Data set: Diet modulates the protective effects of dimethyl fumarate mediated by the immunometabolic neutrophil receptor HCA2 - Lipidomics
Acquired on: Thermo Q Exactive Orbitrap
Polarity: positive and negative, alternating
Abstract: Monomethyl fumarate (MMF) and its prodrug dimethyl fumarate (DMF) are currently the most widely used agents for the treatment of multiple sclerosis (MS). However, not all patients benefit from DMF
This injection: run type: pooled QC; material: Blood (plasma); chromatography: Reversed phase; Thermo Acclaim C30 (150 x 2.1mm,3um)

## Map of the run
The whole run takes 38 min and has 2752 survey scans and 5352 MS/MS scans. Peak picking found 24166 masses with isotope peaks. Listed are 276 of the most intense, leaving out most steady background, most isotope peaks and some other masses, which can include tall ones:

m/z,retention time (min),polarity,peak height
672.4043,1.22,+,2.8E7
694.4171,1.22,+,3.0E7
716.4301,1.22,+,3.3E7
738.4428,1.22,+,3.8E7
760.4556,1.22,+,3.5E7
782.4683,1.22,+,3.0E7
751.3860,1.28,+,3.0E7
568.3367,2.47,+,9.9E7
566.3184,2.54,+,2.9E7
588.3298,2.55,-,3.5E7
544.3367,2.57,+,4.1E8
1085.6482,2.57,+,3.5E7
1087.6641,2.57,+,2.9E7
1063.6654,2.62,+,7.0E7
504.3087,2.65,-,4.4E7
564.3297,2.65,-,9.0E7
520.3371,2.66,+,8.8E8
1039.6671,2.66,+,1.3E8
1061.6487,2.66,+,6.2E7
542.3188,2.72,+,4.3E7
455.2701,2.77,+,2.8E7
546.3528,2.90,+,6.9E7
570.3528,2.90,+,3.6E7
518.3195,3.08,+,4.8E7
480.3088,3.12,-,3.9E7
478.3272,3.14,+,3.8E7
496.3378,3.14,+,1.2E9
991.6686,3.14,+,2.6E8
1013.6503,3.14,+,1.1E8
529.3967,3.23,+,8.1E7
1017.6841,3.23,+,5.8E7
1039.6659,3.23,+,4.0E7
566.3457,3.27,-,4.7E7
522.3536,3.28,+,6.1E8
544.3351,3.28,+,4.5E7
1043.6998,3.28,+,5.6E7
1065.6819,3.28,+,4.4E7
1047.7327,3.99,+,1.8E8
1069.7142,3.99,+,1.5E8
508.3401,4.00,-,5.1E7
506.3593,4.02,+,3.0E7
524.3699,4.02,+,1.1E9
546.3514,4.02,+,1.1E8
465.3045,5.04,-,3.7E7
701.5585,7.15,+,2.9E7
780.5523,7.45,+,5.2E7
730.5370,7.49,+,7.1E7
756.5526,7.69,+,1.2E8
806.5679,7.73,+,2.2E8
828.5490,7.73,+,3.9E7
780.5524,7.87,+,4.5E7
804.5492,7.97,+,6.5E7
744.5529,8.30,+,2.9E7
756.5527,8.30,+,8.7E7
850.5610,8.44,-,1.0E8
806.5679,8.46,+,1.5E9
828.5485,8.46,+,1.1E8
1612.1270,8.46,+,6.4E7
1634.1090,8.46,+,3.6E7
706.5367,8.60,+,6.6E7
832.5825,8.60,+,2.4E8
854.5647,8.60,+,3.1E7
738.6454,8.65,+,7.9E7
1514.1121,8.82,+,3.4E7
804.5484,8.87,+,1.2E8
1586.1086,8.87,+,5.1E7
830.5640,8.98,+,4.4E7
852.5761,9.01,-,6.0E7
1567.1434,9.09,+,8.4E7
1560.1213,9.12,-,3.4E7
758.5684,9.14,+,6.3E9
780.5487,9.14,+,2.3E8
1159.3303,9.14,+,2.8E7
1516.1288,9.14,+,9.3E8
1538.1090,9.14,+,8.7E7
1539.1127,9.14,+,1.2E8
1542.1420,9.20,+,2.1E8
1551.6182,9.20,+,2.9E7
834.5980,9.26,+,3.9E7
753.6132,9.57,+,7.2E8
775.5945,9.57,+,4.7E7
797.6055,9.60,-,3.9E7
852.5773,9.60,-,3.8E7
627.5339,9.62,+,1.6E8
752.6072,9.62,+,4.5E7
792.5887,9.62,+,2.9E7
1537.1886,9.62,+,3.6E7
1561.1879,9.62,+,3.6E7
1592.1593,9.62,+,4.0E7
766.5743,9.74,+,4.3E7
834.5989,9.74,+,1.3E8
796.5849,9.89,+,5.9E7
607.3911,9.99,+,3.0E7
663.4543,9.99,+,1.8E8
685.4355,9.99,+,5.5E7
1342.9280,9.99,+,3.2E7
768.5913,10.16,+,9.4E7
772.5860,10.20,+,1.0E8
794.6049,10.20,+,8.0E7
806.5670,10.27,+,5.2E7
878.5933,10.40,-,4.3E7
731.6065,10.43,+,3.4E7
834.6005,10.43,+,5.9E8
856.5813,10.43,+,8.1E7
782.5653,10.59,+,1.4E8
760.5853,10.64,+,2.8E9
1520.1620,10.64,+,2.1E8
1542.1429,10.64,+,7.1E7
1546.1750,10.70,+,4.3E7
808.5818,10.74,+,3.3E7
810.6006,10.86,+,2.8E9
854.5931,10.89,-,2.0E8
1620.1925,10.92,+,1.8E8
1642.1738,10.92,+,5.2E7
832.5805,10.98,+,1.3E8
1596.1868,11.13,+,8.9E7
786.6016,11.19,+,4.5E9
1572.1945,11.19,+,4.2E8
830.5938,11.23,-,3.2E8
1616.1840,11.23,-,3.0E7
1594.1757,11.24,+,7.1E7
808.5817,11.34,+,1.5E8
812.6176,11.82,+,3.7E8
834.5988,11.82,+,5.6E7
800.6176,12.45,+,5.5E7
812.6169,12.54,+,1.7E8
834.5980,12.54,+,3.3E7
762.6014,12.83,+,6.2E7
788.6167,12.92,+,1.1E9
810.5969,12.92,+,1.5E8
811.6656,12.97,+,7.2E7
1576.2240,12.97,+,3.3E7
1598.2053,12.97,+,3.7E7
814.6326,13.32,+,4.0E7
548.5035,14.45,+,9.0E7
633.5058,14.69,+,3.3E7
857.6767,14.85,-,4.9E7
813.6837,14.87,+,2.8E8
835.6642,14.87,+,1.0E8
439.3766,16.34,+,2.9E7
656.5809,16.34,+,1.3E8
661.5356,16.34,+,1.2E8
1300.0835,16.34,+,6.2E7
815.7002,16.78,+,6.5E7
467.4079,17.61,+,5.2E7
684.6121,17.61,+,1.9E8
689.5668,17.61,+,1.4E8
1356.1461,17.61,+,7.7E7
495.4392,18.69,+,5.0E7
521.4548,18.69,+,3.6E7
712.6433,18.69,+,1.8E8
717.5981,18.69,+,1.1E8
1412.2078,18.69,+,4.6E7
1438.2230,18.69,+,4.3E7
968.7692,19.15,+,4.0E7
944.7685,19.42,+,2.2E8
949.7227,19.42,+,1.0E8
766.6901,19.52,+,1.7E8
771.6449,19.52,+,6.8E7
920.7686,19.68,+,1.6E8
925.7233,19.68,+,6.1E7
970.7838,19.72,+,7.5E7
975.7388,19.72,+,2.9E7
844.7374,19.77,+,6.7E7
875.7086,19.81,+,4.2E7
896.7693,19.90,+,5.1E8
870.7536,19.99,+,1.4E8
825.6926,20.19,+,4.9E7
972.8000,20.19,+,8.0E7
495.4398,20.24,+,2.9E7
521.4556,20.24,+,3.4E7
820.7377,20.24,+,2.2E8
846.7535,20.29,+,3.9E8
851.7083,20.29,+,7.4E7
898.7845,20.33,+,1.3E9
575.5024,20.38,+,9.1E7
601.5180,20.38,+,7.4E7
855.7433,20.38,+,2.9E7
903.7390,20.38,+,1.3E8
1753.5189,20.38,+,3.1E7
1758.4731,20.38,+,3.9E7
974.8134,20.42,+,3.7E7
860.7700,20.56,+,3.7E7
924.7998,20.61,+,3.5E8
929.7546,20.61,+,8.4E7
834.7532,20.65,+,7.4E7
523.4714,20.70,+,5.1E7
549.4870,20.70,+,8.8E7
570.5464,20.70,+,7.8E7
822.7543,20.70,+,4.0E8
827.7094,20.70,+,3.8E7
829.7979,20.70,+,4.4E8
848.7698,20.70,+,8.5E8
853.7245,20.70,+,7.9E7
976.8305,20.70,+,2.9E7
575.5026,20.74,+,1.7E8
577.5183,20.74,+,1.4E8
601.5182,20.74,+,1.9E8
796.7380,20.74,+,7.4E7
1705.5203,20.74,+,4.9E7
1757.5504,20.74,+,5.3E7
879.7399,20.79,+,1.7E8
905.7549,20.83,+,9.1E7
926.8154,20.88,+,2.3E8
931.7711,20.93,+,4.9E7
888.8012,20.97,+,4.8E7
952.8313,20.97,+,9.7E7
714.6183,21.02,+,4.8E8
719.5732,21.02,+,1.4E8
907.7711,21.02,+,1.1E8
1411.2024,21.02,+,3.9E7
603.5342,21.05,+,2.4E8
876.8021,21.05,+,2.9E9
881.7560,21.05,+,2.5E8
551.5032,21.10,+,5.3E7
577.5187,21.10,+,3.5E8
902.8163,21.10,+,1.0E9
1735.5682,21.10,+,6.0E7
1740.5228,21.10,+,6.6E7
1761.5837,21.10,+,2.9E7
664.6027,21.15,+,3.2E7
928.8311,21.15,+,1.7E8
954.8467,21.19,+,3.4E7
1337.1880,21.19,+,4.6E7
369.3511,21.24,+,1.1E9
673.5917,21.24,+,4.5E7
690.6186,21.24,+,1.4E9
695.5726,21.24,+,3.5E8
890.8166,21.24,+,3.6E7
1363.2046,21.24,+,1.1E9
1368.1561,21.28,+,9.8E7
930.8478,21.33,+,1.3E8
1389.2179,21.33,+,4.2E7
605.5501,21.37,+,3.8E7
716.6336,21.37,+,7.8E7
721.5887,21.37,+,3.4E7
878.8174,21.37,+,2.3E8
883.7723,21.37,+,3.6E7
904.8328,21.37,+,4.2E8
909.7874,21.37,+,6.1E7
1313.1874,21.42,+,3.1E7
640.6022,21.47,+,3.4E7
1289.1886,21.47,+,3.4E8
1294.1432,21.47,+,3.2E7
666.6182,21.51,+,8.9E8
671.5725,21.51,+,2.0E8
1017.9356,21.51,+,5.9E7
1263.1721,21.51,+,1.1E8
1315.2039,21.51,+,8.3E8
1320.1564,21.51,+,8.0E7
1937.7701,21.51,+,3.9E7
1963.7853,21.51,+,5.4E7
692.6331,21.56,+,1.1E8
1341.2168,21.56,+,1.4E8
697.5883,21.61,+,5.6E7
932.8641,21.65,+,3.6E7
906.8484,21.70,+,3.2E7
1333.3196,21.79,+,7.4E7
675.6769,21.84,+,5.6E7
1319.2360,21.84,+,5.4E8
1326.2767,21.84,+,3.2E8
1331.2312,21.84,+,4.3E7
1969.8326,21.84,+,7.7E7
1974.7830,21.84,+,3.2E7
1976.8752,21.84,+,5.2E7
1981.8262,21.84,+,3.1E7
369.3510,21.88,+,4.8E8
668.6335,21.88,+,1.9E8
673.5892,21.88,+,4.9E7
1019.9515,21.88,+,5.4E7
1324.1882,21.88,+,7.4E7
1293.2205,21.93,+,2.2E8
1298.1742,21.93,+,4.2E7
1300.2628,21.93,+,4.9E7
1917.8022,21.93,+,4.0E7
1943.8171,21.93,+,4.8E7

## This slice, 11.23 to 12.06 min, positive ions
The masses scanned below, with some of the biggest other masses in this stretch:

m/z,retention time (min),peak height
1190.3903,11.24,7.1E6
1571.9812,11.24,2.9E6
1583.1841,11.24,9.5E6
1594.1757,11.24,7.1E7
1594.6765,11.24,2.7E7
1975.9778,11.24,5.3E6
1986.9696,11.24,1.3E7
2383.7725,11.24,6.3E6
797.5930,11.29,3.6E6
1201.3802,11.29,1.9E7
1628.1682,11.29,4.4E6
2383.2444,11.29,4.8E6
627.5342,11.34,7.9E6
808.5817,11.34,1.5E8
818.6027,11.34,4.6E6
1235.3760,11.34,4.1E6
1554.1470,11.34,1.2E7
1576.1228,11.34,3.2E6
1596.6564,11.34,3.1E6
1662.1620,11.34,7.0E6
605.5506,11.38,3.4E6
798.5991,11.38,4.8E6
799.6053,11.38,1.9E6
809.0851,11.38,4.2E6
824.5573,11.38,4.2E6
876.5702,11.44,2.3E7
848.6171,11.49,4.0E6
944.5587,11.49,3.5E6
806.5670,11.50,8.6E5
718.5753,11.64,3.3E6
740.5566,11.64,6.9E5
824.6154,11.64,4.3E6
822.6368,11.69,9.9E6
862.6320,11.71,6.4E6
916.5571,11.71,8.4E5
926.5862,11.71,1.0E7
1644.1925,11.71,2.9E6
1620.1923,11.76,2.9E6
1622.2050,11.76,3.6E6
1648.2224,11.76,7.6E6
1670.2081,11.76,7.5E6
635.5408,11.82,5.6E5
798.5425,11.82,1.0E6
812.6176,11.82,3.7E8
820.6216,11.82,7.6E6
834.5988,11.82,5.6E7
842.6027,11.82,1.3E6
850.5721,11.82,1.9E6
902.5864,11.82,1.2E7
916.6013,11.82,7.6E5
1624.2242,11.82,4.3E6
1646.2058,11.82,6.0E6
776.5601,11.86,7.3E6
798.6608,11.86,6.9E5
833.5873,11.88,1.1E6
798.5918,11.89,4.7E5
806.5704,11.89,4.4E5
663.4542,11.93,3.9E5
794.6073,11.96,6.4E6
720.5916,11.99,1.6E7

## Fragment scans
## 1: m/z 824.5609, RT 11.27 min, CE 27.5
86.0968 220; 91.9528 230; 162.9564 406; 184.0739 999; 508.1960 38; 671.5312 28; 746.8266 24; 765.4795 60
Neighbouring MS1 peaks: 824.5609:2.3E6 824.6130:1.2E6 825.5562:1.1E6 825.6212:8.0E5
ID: A weak lead: PC 36:2, C44H84NO8P, [M+K]+. Another ion of the same compound would help confirm this.

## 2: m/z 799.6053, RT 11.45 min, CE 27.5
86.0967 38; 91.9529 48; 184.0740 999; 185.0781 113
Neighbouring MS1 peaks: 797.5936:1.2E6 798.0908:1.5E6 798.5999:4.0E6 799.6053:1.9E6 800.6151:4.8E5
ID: Best ion formula, uncertain: C45H85NO8P+.

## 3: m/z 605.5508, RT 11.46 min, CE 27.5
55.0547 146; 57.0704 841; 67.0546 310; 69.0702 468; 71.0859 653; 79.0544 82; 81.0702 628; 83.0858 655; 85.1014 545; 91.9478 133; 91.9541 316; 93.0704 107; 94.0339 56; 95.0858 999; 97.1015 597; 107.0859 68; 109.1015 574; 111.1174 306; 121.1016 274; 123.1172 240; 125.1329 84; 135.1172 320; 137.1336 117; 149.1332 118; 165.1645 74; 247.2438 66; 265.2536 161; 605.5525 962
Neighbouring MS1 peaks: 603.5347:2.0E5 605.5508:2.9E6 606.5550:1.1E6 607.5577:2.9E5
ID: Fragments: 95.0858 C7H11+, 83.0858 C6H11+, 71.0859 C5H11+, 57.0704 C4H9+. Best ion formula, uncertain: C39H73O4+.

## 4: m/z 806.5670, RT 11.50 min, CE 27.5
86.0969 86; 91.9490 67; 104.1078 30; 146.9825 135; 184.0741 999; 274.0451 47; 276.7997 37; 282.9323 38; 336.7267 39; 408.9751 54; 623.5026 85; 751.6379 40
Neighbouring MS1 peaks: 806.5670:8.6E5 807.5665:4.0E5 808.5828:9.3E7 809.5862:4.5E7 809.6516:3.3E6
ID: Peaks explained: 184.0741 C5H15NO4P+, 86.0969 C5H12N+. [M+H]+ of PC 38:6, C46H80NO8P.

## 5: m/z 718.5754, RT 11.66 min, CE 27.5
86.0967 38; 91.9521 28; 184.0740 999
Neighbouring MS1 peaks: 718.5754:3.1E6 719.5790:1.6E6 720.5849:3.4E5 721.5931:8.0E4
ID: [M+H]+ of PC O-32:1, C40H80NO7P.

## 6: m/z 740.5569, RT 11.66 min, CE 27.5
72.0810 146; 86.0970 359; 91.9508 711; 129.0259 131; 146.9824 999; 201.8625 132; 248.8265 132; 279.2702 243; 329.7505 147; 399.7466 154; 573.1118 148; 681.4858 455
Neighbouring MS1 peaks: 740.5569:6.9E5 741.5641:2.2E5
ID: Appears at about the same time as scan 5, and the two masses fit one molecule, C40H80NO7P, as [M+H]+ there and [M+Na]+ here. So this ion is probably C40H80NNaO7P+.

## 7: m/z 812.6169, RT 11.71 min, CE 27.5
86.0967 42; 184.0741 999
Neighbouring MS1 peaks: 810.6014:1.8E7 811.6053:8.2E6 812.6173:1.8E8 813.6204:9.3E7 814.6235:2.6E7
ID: Assigned product ions: 184.0741 C5H15NO4P+, 86.0967 C5H12N+. C46H87NO8P+; most likely C46H86NO8P as [M+H]+. No structure assigned.

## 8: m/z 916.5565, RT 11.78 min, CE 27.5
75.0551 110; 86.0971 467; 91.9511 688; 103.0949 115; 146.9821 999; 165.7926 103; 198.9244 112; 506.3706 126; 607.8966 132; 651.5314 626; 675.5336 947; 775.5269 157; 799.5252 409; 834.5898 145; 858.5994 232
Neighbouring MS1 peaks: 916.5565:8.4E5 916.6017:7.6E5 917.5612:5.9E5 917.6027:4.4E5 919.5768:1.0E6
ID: Low-mass fragments fit 86.0971 C5H12N+, 75.0551 C2H7N2O+. Possible markers: 86.0971 (leucine or isoleucine immonium). No formula scored well. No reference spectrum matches.

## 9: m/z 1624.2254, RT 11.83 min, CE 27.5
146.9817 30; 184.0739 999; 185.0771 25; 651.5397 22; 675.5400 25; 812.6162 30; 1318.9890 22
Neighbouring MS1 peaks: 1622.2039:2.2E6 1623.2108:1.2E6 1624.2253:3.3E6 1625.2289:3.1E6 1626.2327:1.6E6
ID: Elutes with scan 7, and together they fit one molecule, C46H86NO8P, as [M+H]+ there and [2M+H]+ here. Likely the lipid PC 38:3 (C46H86NO8P, [2M+H]+). Another ion of the same compound would help confirm this.

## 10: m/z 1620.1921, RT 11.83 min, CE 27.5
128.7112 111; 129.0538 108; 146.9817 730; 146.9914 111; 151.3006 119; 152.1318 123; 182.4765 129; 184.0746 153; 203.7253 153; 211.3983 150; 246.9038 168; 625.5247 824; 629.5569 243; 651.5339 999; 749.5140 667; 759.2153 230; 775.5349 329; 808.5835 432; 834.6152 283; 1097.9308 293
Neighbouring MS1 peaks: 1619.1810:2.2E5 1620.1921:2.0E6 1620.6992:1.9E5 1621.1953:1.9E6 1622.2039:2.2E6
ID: Best ion formula, uncertain: C92H169N2O16P2+. Another ion of the same compound would help confirm this. Much of the strong signal is not assigned to this ion.

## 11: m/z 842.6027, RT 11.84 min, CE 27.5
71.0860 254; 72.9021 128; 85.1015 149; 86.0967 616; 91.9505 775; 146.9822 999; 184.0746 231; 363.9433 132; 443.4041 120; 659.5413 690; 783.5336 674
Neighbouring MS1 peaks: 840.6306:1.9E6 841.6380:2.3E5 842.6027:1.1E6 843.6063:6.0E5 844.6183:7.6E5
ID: Losses from the precursor: C3H9N to 783.5336. Peaks explained: 783.5336 C45H77NaO7P+, 146.9822 C2H5NaO4P+, 86.0967 C5H12N+, 85.1015 C6H13+, 71.0860 C5H11+. C48H86NNaO7P+; most likely C48H86NO7P as [M+Na]+. No structure assigned. Likely class: Glycerophospholipids.

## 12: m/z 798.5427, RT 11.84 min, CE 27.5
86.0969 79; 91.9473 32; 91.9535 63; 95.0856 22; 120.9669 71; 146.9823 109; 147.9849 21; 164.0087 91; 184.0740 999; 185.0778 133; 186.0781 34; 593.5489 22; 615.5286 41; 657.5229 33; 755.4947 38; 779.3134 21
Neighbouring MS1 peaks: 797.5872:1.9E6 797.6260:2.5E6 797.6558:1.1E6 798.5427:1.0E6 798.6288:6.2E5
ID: Assigned ions: 164.0087 C2H8NNaO4P+, 146.9823 C2H5NaO4P+. Best ion formula, uncertain: C45H78NNaO7P+. Likely class: Glycerophospholipids. The spectrum may be mixed.

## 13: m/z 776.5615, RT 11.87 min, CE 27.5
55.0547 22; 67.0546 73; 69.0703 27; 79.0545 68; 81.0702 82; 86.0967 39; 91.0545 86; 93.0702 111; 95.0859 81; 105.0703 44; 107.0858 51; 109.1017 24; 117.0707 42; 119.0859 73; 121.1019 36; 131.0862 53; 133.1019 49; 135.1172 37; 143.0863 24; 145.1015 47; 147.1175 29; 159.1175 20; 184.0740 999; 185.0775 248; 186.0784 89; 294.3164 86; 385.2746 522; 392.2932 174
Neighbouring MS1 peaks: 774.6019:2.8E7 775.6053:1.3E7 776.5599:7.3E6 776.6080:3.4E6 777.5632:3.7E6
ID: Fragment formulas: 184.0740 C5H15NO4P+, 93.0702 C7H9+. Best ion formula, uncertain: C45H79NO7P+.

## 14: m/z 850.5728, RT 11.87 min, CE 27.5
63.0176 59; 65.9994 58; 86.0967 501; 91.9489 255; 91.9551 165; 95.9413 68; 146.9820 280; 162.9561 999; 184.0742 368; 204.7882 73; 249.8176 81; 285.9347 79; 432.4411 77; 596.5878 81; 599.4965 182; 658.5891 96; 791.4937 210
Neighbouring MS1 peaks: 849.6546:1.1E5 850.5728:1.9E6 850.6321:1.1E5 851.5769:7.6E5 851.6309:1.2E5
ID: Elutes with scan 7, and the two masses fit one molecule, C46H86NO8P, as [M+H]+ there and [M+K]+ here. Likely the lipid PC 38:3 (C46H86NO8P, [M+K]+). Another ion of the same compound would help confirm this.

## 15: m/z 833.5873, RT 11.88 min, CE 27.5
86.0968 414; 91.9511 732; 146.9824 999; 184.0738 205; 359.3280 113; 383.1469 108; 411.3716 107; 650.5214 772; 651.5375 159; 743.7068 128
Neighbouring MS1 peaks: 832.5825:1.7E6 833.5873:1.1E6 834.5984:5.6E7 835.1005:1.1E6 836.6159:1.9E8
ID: Likely the lipid PC 38:4 (C46H84NO8P, [M+Na]+). The selected precursor is its M+1 isotope peak.

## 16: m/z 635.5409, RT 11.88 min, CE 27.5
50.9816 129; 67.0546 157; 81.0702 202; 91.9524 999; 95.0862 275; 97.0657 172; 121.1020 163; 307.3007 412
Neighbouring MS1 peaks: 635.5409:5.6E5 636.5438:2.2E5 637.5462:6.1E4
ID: Low-mass fragments fit 121.1020 C9H13+, 95.0862 C7H11+, 81.0702 C6H9+, 67.0546 C5H7+. No formula scored well. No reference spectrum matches.

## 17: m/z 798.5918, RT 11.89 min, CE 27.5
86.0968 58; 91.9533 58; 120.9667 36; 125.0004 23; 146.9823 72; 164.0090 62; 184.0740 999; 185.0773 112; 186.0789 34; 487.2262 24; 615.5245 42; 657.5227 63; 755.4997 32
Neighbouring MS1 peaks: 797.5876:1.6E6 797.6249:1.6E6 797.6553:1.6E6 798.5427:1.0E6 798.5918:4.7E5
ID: Peaks explained: 657.5227 C38H74O6P+, 184.0740 C5H15NO4P+, 86.0968 C5H12N+. C45H85NO8P+; most likely C45H84NO8P as [M+H]+. No structure assigned.

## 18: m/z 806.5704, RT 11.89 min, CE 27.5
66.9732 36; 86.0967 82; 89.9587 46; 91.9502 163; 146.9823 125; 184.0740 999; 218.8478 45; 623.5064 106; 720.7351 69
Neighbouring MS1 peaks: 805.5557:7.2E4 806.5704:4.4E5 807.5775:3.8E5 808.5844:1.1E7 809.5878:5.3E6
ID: Assigned product ions: 184.0740 C5H15NO4P+, 86.0967 C5H12N+. C46H81NO8P+; most likely C46H80NO8P as [M+H]+. No structure assigned. Likely class: Glycerophospholipids.

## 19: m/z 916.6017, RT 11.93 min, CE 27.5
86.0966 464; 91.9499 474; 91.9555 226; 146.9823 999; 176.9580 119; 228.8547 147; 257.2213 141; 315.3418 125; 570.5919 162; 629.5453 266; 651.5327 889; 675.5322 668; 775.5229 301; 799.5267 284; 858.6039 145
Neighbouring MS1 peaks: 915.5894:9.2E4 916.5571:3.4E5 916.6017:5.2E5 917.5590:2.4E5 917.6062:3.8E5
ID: Best ion formula, uncertain: C50H88NNaO10P+. Another ion of the same compound would help confirm this.

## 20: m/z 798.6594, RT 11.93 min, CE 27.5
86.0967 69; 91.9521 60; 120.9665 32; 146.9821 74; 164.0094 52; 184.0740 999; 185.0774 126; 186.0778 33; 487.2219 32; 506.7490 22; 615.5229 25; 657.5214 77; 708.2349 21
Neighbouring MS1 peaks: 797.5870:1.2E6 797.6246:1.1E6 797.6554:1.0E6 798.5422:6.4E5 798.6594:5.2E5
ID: Likely the lipid SM 41:3;O2 (C46H89N2O6P, [M+H]+). The selected precursor is its M+1 isotope peak. The spectrum may be mixed.

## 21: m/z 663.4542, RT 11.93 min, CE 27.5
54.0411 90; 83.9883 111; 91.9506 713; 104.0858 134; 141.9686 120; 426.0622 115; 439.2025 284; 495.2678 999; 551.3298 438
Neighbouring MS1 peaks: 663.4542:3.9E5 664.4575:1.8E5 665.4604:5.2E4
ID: [M+H]+ of C42H63O4P; best candidate, uncertain: Tris(2,4-di-tert-butylphenyl)phosphate, CC(C)(C)c1ccc(OP(=O)(Oc2ccc(C(C)(C)C)cc2C(C)(C)C)Oc2ccc(C(C)(C)C)cc2C(C)(C)C)c(C(C)(C)C)c1. A better scan would help confirm this.
Candidates for C42H63O4P [M+H]+, with the chance of each:
Tris(2,4-di-tert-butylphenyl)phosphate, CC(C)(C)c1ccc(OP(=O)(Oc2ccc(C(C)(C)C)cc2C(C)(C)C)Oc2ccc(C(C)(C)C)cc2C(C)(C)C)c(C(C)(C)C)c1 0.64
tris(3,5-ditert-butylphenyl) phosphate, CC(C)(C)c1cc(OP(=O)(Oc2cc(C(C)(C)C)cc(C(C)(C)C)c2)Oc2cc(C(C)(C)C)cc(C(C)(C)C)c2)cc(C(C)(C)C)c1 0.06
none of these 0.30

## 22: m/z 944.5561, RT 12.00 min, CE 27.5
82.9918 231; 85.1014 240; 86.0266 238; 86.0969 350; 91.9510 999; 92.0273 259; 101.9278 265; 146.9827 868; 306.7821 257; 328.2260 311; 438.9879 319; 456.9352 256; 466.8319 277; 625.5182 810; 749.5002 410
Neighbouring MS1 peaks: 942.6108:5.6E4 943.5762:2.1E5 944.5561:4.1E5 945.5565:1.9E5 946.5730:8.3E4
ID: Low-mass fragments fit 86.0969 C5H12N+, 85.1014 C6H13+. Possible markers: 86.0969 (leucine or isoleucine immonium). No formula scored well. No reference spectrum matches.

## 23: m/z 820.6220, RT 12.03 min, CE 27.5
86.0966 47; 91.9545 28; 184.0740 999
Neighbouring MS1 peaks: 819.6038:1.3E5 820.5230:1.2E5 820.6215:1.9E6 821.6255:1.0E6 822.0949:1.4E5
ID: Elutes with scan 11, and the two masses fit one molecule, C48H86NO7P, as [M+Na]+ there and [M+H]+ here. Assigned product ions: 184.0740 C5H15NO4P+, 86.0966 C5H12N+. Lipid: PC O-40:6 (C48H86NO7P, [M+H]+). Only the total of carbons and double bonds is known.

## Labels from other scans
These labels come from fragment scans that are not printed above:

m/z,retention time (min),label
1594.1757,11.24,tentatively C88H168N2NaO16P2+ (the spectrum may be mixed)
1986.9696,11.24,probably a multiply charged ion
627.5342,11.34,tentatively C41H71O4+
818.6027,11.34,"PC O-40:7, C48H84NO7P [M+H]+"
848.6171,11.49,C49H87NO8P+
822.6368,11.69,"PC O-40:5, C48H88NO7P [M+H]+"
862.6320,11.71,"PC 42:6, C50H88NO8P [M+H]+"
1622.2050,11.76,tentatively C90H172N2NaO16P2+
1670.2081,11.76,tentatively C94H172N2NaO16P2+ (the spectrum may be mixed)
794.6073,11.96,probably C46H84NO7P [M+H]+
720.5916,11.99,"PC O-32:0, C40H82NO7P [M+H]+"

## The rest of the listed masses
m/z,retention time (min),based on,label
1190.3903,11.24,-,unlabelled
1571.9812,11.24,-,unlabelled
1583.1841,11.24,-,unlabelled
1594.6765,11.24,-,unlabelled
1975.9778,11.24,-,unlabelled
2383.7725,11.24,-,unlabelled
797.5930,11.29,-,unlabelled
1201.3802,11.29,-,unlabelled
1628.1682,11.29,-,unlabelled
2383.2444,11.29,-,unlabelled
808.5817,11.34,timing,probably [M+Na]+ of the molecule that gives 824.5573 (tentatively PC 36:2)
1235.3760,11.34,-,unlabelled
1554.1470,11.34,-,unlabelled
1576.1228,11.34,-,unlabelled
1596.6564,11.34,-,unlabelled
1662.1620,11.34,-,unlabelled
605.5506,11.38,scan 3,tentatively C39H73O4+
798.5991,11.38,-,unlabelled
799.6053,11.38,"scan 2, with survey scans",probably an isotope peak of 798.5991
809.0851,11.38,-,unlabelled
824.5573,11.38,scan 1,"tentatively PC 36:2, C44H84NO8P [M+K]+"
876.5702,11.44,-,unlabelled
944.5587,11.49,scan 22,unlabelled
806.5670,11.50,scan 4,"PC 38:6, C46H80NO8P [M+H]+"
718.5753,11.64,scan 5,"PC O-32:1, C40H80NO7P [M+H]+"
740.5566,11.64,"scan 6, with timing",probably [M+Na]+ of the molecule that gives 718.5753 (PC O-32:1)
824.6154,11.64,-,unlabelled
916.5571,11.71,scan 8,unlabelled
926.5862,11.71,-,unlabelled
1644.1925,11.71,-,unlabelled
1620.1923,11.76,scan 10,tentatively C92H169N2O16P2+ (the spectrum may be mixed)
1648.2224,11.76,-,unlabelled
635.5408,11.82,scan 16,unlabelled
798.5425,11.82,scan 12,tentatively C45H78NNaO7P+ (the spectrum may be mixed)
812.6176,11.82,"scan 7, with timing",probably [M+H]+ of the molecule that gives 850.5721 (likely PC 38:3)
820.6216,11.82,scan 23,"PC O-40:6, C48H86NO7P [M+H]+"
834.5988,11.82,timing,probably [M+Na]+ of the molecule that gives 850.5721 (likely PC 38:3)
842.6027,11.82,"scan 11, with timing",probably [M+Na]+ of the molecule that gives 820.6216 (PC O-40:6)
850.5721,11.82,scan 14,"likely PC 38:3, C46H86NO8P [M+K]+"
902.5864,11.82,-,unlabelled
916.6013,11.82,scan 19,tentatively C50H88NNaO10P+
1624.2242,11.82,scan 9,"likely PC 38:3, C46H86NO8P [2M+H]+"
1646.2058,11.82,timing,probably [2M+Na]+ of the molecule that gives 1624.2242 (likely PC 38:3)
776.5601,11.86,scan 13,tentatively C45H79NO7P+
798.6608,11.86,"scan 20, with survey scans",probably an isotope peak of 797.6554
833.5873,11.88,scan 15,perhaps an isotope peak of C46H84NNaO8P+
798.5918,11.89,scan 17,probably C45H84NO8P [M+H]+
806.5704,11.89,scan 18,probably C46H80NO8P [M+H]+
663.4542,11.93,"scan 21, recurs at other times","tentatively Tris(2,4-di-tert-butylphenyl)phosphate, C42H63O4P [M+H]+, usually a lab contaminant (perhaps background, or a peak's tail)"

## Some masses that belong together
- At 11.38 min, 2 masses probably come from one molecule, tentatively PC 36:2 (C44H84NO8P): 824.5573 [M+K]+ and 808.5817 [M+Na]+.
- At 11.64 min, 2 masses probably come from one molecule, PC O-32:1 (C40H80NO7P): 718.5753 [M+H]+ and 740.5566 [M+Na]+.
- At 11.82 min, 2 masses probably come from one molecule, PC O-40:6 (C48H86NO7P): 820.6216 [M+H]+ and 842.6027 [M+Na]+.
- At 11.82 min, 3 masses probably come from one molecule, likely PC 38:3 (C46H86NO8P): 850.5721 [M+K]+, 812.6176 [M+H]+ and 834.5988 [M+Na]+.
- At 11.82 min, 2 masses probably come from one molecule, likely PC 38:3 (C46H86NO8P): 1624.2242 [2M+H]+ and 1646.2058 [2M+Na]+.